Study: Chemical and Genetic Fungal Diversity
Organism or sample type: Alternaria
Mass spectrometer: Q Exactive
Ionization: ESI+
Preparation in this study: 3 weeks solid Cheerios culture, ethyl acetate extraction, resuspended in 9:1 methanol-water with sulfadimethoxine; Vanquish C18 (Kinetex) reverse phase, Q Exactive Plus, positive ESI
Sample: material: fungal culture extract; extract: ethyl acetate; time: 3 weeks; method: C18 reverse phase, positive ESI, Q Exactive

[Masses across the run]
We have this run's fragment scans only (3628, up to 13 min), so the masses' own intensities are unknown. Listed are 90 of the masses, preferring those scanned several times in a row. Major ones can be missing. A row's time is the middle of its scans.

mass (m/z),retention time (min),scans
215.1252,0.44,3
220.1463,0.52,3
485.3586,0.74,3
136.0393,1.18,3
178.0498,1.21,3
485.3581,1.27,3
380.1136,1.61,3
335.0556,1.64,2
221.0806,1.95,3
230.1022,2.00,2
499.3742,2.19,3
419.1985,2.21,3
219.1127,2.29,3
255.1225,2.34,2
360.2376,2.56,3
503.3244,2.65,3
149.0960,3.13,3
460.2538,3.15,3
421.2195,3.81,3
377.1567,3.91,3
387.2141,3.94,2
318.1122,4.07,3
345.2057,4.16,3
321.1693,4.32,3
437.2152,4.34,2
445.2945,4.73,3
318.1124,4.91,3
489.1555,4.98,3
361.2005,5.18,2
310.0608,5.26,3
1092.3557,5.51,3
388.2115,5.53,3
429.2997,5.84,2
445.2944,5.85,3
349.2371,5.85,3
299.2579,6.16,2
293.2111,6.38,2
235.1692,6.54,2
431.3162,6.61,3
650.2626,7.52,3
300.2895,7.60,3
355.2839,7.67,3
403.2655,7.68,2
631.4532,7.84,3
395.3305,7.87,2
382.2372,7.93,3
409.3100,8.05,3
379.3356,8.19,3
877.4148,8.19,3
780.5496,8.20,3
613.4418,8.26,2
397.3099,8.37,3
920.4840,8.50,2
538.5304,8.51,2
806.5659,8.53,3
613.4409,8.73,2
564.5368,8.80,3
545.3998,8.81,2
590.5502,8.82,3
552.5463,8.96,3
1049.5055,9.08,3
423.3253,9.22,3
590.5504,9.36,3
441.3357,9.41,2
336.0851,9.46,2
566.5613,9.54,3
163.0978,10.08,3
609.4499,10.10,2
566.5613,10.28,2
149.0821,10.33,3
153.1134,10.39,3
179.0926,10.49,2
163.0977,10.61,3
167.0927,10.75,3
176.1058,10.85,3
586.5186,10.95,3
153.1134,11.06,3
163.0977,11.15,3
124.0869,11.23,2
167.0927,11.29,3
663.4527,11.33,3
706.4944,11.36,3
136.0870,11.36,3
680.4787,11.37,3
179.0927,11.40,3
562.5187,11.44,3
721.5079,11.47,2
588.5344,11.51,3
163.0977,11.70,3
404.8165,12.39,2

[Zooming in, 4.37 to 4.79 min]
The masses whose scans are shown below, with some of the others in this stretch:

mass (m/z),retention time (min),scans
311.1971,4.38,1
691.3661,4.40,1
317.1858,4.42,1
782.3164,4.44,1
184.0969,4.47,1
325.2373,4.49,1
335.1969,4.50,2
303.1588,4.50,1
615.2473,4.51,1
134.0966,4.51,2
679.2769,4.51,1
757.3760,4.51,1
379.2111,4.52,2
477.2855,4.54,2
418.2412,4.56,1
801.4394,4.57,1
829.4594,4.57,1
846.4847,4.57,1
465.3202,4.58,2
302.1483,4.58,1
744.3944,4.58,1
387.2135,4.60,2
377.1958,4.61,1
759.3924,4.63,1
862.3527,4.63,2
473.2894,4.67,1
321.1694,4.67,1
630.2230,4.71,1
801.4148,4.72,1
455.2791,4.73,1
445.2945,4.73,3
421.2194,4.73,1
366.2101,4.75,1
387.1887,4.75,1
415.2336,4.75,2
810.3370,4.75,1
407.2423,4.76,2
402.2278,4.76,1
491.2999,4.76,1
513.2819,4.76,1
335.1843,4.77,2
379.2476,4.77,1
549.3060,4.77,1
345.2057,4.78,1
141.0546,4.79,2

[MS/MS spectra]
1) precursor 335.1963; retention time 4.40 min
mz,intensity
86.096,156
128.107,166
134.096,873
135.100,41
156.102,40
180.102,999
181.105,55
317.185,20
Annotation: Ion formula C18H27N2O4+; adduct and structure open. Confidence 1.00.
Peak assignments: 86.096 C5H12N+; 128.107 C7H14NO+; 134.096 C9H12N+; 156.102 C8H14NO2+; 180.102 C10H14NO2+

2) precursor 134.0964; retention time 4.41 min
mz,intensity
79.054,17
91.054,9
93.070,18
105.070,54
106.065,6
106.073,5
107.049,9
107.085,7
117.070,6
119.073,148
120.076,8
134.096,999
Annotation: Ion formula C9H12N+; adduct and structure open. May be an in-source fragment. Confidence 1.00.
Peak assignments: 79.054 C6H7+ (loss of C3H5N); 91.054 C7H7+ (loss of C2H5N); 93.070 C7H9+ (loss of C2H3N); 105.070 C8H9+ (loss of CH3N); 107.085 C8H11+ (loss of HCN); 117.070 C9H9+ (loss of NH3); 119.073 C8H9N+•; 134.096 C9H12N+ precursor

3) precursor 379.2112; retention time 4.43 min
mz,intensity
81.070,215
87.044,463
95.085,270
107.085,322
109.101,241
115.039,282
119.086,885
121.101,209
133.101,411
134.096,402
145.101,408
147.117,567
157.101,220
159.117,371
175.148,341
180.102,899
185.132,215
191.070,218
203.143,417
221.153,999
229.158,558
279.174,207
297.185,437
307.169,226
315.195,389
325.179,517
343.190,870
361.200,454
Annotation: Ion formula C21H31O6+; adduct and structure open. Confidence 1.00.
Chance of each structure for C21H30O6 [M+H]+: Tricycloalterfurene F, CC(=CC1CC2(C)OC3=C(CC2O1)C(=O)C(O)CC3)CCCC(C)C(=O)O, p=0.07; Tricycloalterfurene E, CC(=CC1CC2(C)OC3=C(CC2O1)C(=O)CCC3O)CCCC(C)C(=O)O, p=0.03; none of these, p=0.90
Peak assignments: 81.070 C6H9+; 87.044 C4H7O2+; 95.085 C7H11+; 107.085 C8H11+; 109.101 C8H13+; 115.039 C5H7O3+; 119.086 C9H11+; 133.101 C10H13+; 145.101 C11H13+; 147.117 C11H15+; 157.101 C12H13+; 159.117 C12H15+; 175.148 C13H19+; 185.132 C14H17+; 191.070 C11H11O3+; 203.143 C14H19O+; 221.153 C14H21O2+; 229.158 C16H21O+; 279.174 C20H23O+; 297.185 C20H25O2+; 307.169 C21H23O2+; 315.195 C20H27O3+ (loss of CH2O2 + H2O); 325.179 C21H25O3+ (loss of 3 H2O); 343.190 C21H27O4+ (loss of 2 H2O); 361.200 C21H29O5+ (loss of H2O)

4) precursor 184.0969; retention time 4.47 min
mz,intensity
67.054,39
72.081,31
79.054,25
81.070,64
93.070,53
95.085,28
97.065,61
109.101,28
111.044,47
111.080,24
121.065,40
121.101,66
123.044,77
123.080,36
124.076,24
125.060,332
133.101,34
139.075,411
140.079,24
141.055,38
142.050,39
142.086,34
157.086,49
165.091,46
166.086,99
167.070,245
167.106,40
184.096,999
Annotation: Ion formula C9H14NO3+; adduct and structure open. Confidence 1.00.
Peak assignments: 67.054 C5H7+; 72.081 C4H10N+; 79.054 C6H7+; 81.070 C6H9+; 93.070 C7H9+ (loss of C2H5NO3); 95.085 C7H11+ (loss of C2H3NO3); 97.065 C6H9O+ (loss of C3H5NO2); 109.101 C8H13+ (loss of CHNO3); 111.044 C6H7O2+ (loss of C3H7NO); 111.080 C7H11O+ (loss of C2H3NO2); 121.065 C8H9O+ (loss of CH5NO2); 123.044 C7H7O2+ (loss of C2H7NO); 123.080 C8H11O+ (loss of CH3NO2); 124.076 C7H10NO+ (loss of C2H4O2); 125.060 C7H9O2+ (loss of C2H5NO); 139.075 C8H11O2+ (loss of CH3NO); 141.055 C7H9O3+ (loss of C2H5N); 142.050 C6H8NO3+ (loss of C3H6); 142.086 C7H12NO2+ (loss of C2H2O); 157.086 C8H13O3+ (loss of HCN); 166.086 C9H12NO2+ (loss of H2O); 167.070 C9H11O3+ (loss of NH3); 184.096 C9H14NO3+ precursor

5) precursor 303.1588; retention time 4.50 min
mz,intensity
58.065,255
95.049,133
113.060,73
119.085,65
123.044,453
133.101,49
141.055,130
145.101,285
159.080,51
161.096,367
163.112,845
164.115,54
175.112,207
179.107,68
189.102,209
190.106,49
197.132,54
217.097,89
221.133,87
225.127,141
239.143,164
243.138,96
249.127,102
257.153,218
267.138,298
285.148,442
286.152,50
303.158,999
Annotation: Ion formula C18H23O4+; adduct and structure open. Confidence 1.00.
Peak assignments: 95.049 C6H7O+; 113.060 C6H9O2+; 119.085 C9H11+; 123.044 C7H7O2+; 133.101 C10H13+; 141.055 C7H9O3+; 145.101 C11H13+; 159.080 C11H11O+; 161.096 C11H13O+; 163.112 C11H15O+; 175.112 C12H15O+; 179.107 C11H15O2+; 197.132 C15H17+; 221.133 C17H17+; 225.127 C16H17O+ (loss of C2H6O3); 239.143 C17H19O+ (loss of CH2O2 + H2O); 243.138 C16H19O2+ (loss of C2H4O2); 249.127 C18H17O+ (loss of 3 H2O); 257.153 C17H21O2+ (loss of CH2O2); 267.138 C18H19O2+ (loss of 2 H2O); 285.148 C18H21O3+ (loss of H2O); 303.158 C18H23O4+ precursor

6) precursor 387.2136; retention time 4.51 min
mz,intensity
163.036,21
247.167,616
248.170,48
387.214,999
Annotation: Ion C21H32NaO5+, likely [M+Na]+ of C21H32O5; structure open. Confidence 0.98.
Chance of each structure for C21H32O5 [M+Na]+: Talarolutin B, CC1CC(=O)C2=C(O1)OC1(C)CCC3C(C)(C)C(O)CC(O)C3(C)C1C2, p=0.22; Tricycloalternarene 6a, CC(CCC(O)C(C)(C)O)C1=CCC2(C)OC3=C(CC12)C(=O)CCC3O, p=0.11; Tricycloalternarene E, CC(CO)CCCC(C)C1=CCC2(C)OC3=C(CC12O)C(=O)C(O)CC3, p=0.11; Tricycloalternarene 6b, CC(CCC(O)C(C)(C)O)C1=CCC2(C)OC3=C(CC12)C(=O)C(O)CC3, p=0.08; none of these, p=0.48
Peak assignments: 247.167 C14H24NaO2+; 387.214 C21H32NaO5+ precursor

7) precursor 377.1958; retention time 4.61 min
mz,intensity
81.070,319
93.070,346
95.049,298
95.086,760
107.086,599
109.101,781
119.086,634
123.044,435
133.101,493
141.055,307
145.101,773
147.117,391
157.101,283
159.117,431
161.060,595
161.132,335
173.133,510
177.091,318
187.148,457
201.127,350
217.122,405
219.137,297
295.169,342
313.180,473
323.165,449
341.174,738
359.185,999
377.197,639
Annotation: Ion formula C21H29O6+; adduct and structure open. Confidence 1.00.
Peak assignments: 81.070 C6H9+; 93.070 C7H9+; 95.049 C6H7O+; 95.086 C7H11+; 107.086 C8H11+; 109.101 C8H13+; 119.086 C9H11+; 123.044 C7H7O2+; 133.101 C10H13+; 141.055 C7H9O3+; 145.101 C11H13+; 147.117 C11H15+; 157.101 C12H13+; 159.117 C12H15+; 161.060 C10H9O2+; 161.132 C12H17+; 173.133 C13H17+; 177.091 C11H13O2+; 187.148 C14H19+; 201.127 C14H17O+; 217.122 C14H17O2+; 219.137 C14H19O2+; 295.169 C20H23O2+; 313.180 C20H25O3+ (loss of CH2O2 + H2O); 323.165 C21H23O3+ (loss of 3 H2O); 341.174 C21H25O4+ (loss of 2 H2O); 359.185 C21H27O5+ (loss of H2O); 377.197 C21H29O6+ precursor

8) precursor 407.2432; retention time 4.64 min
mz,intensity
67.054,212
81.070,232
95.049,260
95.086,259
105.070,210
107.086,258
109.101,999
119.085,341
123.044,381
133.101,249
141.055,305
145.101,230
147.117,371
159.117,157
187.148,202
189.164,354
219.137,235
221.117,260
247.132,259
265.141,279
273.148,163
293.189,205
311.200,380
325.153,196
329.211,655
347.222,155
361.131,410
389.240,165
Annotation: Ion C23H35O6+, likely [M+H]+ of C23H34O6; structure open. Confidence 0.96.
Peak assignments: 67.054 C5H7+; 81.070 C6H9+; 95.049 C6H7O+; 95.086 C7H11+; 105.070 C8H9+; 107.086 C8H11+; 109.101 C8H13+; 119.085 C9H11+; 123.044 C7H7O2+; 133.101 C10H13+; 141.055 C7H9O3+; 145.101 C11H13+; 147.117 C11H15+; 159.117 C12H15+; 187.148 C14H19+; 189.164 C14H21+; 219.137 C14H19O2+; 221.117 C13H17O3+; 273.148 C17H21O3+; 293.189 C21H25O+; 311.200 C21H27O2+; 329.211 C21H29O3+ (loss of C2H6O3); 347.222 C21H31O4+ (loss of C2H4O2)

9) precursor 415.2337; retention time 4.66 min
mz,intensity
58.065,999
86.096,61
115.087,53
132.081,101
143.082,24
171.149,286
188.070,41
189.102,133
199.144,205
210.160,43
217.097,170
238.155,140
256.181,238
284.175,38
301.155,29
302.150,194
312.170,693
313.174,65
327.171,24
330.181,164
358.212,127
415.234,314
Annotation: Level 2: Tentoxin | C22H30N4O4 | [M+H]+ | CC(C)CC1NC(=O)C(C)N(C)C(=O)CNC(=O)C(=Cc2ccccc2)N(C)C1=O Stereochemistry is not determined.
Peak assignments: 58.065 C3H8N+; 86.096 C5H12N+; 115.087 C5H11N2O+; 132.081 C9H10N+; 143.082 C6H11N2O2+; 171.149 C9H19N2O+; 188.070 C11H10NO2+; 189.102 C11H13N2O+; 199.144 C10H19N2O2+; 210.160 C11H20N3O+; 217.097 C12H13N2O2+; 238.155 C12H20N3O2+; 256.181 C16H22N3+; 284.175 C17H22N3O+; 301.155 C17H21N2O3+; 302.150 C16H20N3O3+; 312.170 C18H22N3O2+; 327.171 C19H23N2O3+ (loss of C3H8N2O); 330.181 C18H24N3O3+ (loss of C4H7NO); 358.212 C20H28N3O3+ (loss of C2H3NO); 415.234 C22H31N4O4+ precursor

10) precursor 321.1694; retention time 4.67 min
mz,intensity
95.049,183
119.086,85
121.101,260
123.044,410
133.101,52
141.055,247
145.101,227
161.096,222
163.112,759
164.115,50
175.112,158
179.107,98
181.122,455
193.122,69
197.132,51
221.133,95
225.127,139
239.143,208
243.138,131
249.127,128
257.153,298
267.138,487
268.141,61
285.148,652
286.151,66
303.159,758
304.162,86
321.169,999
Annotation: Ion C18H25O5+, likely [M+H]+ of C18H24O5; structure open. Confidence 0.97.
Chance of each structure for C18H24O5 [M+H]+: CC12CCC3C(CCC4(O)C(O)C(=O)C=CC34O)C1CCC2=O, p=0.04; Tricycloalternarene L, CC(CCC(=O)O)C1=CCC2(C)OC3=C(CC12)C(=O)CCC3O, p=0.03; Tricycloalternarene a, CC(CCC(=O)O)C1=CCC2(C)OC3=C(CC12)C(=O)C(O)CC3, p=0.03; none of these, p=0.90
Peak assignments: 95.049 C6H7O+; 119.086 C9H11+; 123.044 C7H7O2+; 133.101 C10H13+; 141.055 C7H9O3+; 145.101 C11H13+; 161.096 C11H13O+; 163.112 C11H15O+; 175.112 C12H15O+; 179.107 C11H15O2+; 181.122 C11H17O2+; 193.122 C12H17O2+; 197.132 C15H17+; 221.133 C17H17+; 225.127 C16H17O+; 239.143 C17H19O+; 243.138 C16H19O2+ (loss of C2H6O3); 249.127 C18H17O+; 257.153 C17H21O2+ (loss of CH2O2 + H2O); 267.138 C18H19O2+ (loss of 3 H2O); 285.148 C18H21O3+ (loss of 2 H2O); 303.159 C18H23O4+ (loss of H2O); 321.169 C18H25O5+ precursor

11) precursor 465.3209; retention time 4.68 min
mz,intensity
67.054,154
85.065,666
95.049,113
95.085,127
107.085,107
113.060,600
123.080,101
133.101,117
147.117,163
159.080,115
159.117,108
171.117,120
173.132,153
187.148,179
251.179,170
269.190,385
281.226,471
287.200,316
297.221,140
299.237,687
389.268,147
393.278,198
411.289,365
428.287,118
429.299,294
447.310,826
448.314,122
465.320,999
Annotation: Ion formula C27H45O6+; adduct and structure open. Confidence 1.00.
Peak assignments: 67.054 C5H7+; 85.065 C5H9O+; 95.049 C6H7O+; 95.085 C7H11+; 107.085 C8H11+; 113.060 C6H9O2+; 123.080 C8H11O+; 133.101 C10H13+; 147.117 C11H15+; 159.080 C11H11O+; 159.117 C12H15+; 171.117 C13H15+; 173.132 C13H17+; 187.148 C14H19+; 251.179 C19H23+; 287.200 C19H27O2+; 299.237 C21H31O+; 389.268 C24H37O4+ (loss of C3H8O2); 393.278 C27H37O2+; 411.289 C27H39O3+ (loss of 3 H2O); 429.299 C27H41O4+ (loss of 2 H2O); 447.310 C27H43O5+ (loss of H2O); 465.320 C27H45O6+ precursor

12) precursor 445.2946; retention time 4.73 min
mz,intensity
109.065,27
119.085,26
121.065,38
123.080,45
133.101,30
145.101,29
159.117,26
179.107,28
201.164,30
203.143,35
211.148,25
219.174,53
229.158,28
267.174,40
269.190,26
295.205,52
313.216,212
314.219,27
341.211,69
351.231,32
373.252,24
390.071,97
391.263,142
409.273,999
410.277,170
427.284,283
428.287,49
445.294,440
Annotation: Ion formula C27H41O5+; adduct and structure open. Confidence 1.00.
Peak assignments: 123.080 C8H11O+; 219.174 C15H23O+; 295.205 C21H27O+; 313.216 C21H29O2+; 341.211 C22H29O3+; 391.263 C27H35O2+ (loss of 3 H2O); 409.273 C27H37O3+ (loss of 2 H2O); 427.284 C27H39O4+ (loss of H2O); 445.294 C27H41O5+ precursor

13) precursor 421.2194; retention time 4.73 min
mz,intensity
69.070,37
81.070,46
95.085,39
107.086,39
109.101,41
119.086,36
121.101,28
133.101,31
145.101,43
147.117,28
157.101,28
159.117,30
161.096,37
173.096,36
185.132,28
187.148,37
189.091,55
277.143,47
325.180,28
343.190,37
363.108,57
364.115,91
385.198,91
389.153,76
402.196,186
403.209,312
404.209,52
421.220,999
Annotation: Ion C21H34NaO7+, likely [M+Na]+ of C21H34O7; structure open. Confidence 0.72.
Peak assignments: 69.070 C5H9+; 81.070 C6H9+; 95.085 C7H11+; 107.086 C8H11+; 109.101 C8H13+; 119.086 C9H11+; 133.101 C10H13+; 145.101 C11H13+; 147.117 C11H15+; 157.101 C12H13+; 159.117 C12H15+; 161.096 C11H13O+; 173.096 C12H13O+; 185.132 C14H17+; 187.148 C14H19+; 189.091 C12H13O2+; 277.143 C16H21O4+; 325.180 C21H25O3+; 343.190 C21H27O4+; 403.209 C21H32NaO6+ (loss of H2O); 421.220 C21H34NaO7+ precursor

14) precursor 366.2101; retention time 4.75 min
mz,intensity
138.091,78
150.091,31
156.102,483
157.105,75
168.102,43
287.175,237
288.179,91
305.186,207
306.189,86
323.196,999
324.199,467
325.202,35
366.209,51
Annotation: Fragments with one fitting formula: 156.102 C8H14NO2+, 138.091 C8H12NO+. No confident formula. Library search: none.

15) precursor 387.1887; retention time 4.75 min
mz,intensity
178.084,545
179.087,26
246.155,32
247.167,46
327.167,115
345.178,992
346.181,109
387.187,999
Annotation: Precursor loses C2H2O to 345.178, C2H4O2 to 327.167. No confident formula. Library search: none.

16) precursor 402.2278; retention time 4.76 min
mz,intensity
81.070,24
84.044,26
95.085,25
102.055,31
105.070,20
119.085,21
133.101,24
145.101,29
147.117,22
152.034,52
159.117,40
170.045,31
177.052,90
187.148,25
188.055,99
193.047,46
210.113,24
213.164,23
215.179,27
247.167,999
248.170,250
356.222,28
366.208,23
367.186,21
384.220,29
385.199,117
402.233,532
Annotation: Ion formula C23H32NO5+; adduct and structure open. A better scan would help confirm this.

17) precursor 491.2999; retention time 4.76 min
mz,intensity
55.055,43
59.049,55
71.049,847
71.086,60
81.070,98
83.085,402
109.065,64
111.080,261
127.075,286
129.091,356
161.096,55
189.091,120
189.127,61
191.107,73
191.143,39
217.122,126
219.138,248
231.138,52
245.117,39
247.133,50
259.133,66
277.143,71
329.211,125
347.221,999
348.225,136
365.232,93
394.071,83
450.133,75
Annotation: Tentative composition C28H43O7+. Confidence 0.81.
Peak assignments: 55.055 C4H7+; 59.049 C3H7O+; 71.049 C4H7O+; 71.086 C5H11+; 81.070 C6H9+; 83.085 C6H11+; 109.065 C7H9O+; 111.080 C7H11O+; 127.075 C7H11O2+; 129.091 C7H13O2+; 161.096 C11H13O+; 189.091 C12H13O2+; 189.127 C13H17O+; 191.107 C12H15O2+; 217.122 C14H17O2+; 219.138 C14H19O2+; 231.138 C15H19O2+; 247.133 C15H19O3+; 259.133 C16H19O3+; 277.143 C16H21O4+; 329.211 C21H29O3+; 347.221 C21H31O4+; 365.232 C21H33O5+

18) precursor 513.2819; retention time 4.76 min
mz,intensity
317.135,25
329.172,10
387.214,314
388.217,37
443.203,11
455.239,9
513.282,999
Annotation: Ion C28H42NaO7+, likely [M+Na]+ of C28H42O7; structure open. Confidence 0.78.
Peak assignments: 317.135 C16H22NaO5+; 387.214 C21H32NaO5+; 513.282 C28H42NaO7+ precursor

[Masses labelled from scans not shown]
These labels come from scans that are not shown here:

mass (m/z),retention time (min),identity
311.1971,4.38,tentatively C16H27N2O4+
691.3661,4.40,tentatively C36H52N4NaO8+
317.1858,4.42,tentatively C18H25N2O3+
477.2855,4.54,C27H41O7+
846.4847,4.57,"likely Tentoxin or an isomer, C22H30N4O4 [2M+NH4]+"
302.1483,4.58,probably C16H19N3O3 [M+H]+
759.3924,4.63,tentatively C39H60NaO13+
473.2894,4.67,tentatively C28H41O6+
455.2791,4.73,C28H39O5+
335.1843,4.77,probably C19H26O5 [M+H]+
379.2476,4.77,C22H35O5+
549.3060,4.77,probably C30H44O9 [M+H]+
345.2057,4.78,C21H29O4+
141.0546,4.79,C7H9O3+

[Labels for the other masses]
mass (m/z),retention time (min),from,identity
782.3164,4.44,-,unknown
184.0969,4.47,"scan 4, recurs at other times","C9H14NO3+ (perhaps background, or a peak's tail)"
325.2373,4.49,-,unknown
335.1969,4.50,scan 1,C18H27N2O4+
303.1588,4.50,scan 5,C18H23O4+
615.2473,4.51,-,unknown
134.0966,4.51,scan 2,C9H12N+
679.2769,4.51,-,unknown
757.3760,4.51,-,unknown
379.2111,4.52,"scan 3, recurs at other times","C21H31O6+ (perhaps background, or a peak's tail)"
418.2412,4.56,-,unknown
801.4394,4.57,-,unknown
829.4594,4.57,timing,probably [2M+H]+ of the molecule that gives 846.4847 (likely Tentoxin or an isomer)
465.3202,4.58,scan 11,C27H45O6+
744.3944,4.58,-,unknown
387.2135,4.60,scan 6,probably C21H32O5 [M+Na]+
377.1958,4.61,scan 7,C21H29O6+
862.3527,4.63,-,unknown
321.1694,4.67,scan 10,probably C18H24O5 [M+H]+
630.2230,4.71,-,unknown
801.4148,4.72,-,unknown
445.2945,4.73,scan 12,C27H41O5+
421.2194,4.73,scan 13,probably C21H34O7 [M+Na]+
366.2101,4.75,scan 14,unknown
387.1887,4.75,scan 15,unknown
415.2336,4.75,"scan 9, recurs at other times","putatively Tentoxin or an isomer, C22H30N4O4 [M+H]+ (perhaps background, or a peak's tail)"
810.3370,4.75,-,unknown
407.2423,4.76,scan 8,probably C23H34O6 [M+H]+
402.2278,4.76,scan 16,probably C23H32NO5+
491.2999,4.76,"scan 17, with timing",probably [M+H]+ of the molecule that gives 513.2819 (C28H42O7)
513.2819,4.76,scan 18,probably C28H42O7 [M+Na]+

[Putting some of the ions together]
- At 4.57 min, 2 masses probably come from one molecule, likely Tentoxin or an isomer (C22H30N4O4): 846.4847 [2M+NH4]+ and 829.4594 [2M+H]+.
- At 4.76 min, 2 masses probably come from one molecule, C28H42O7: 513.2819 [M+Na]+ and 491.2999 [M+H]+.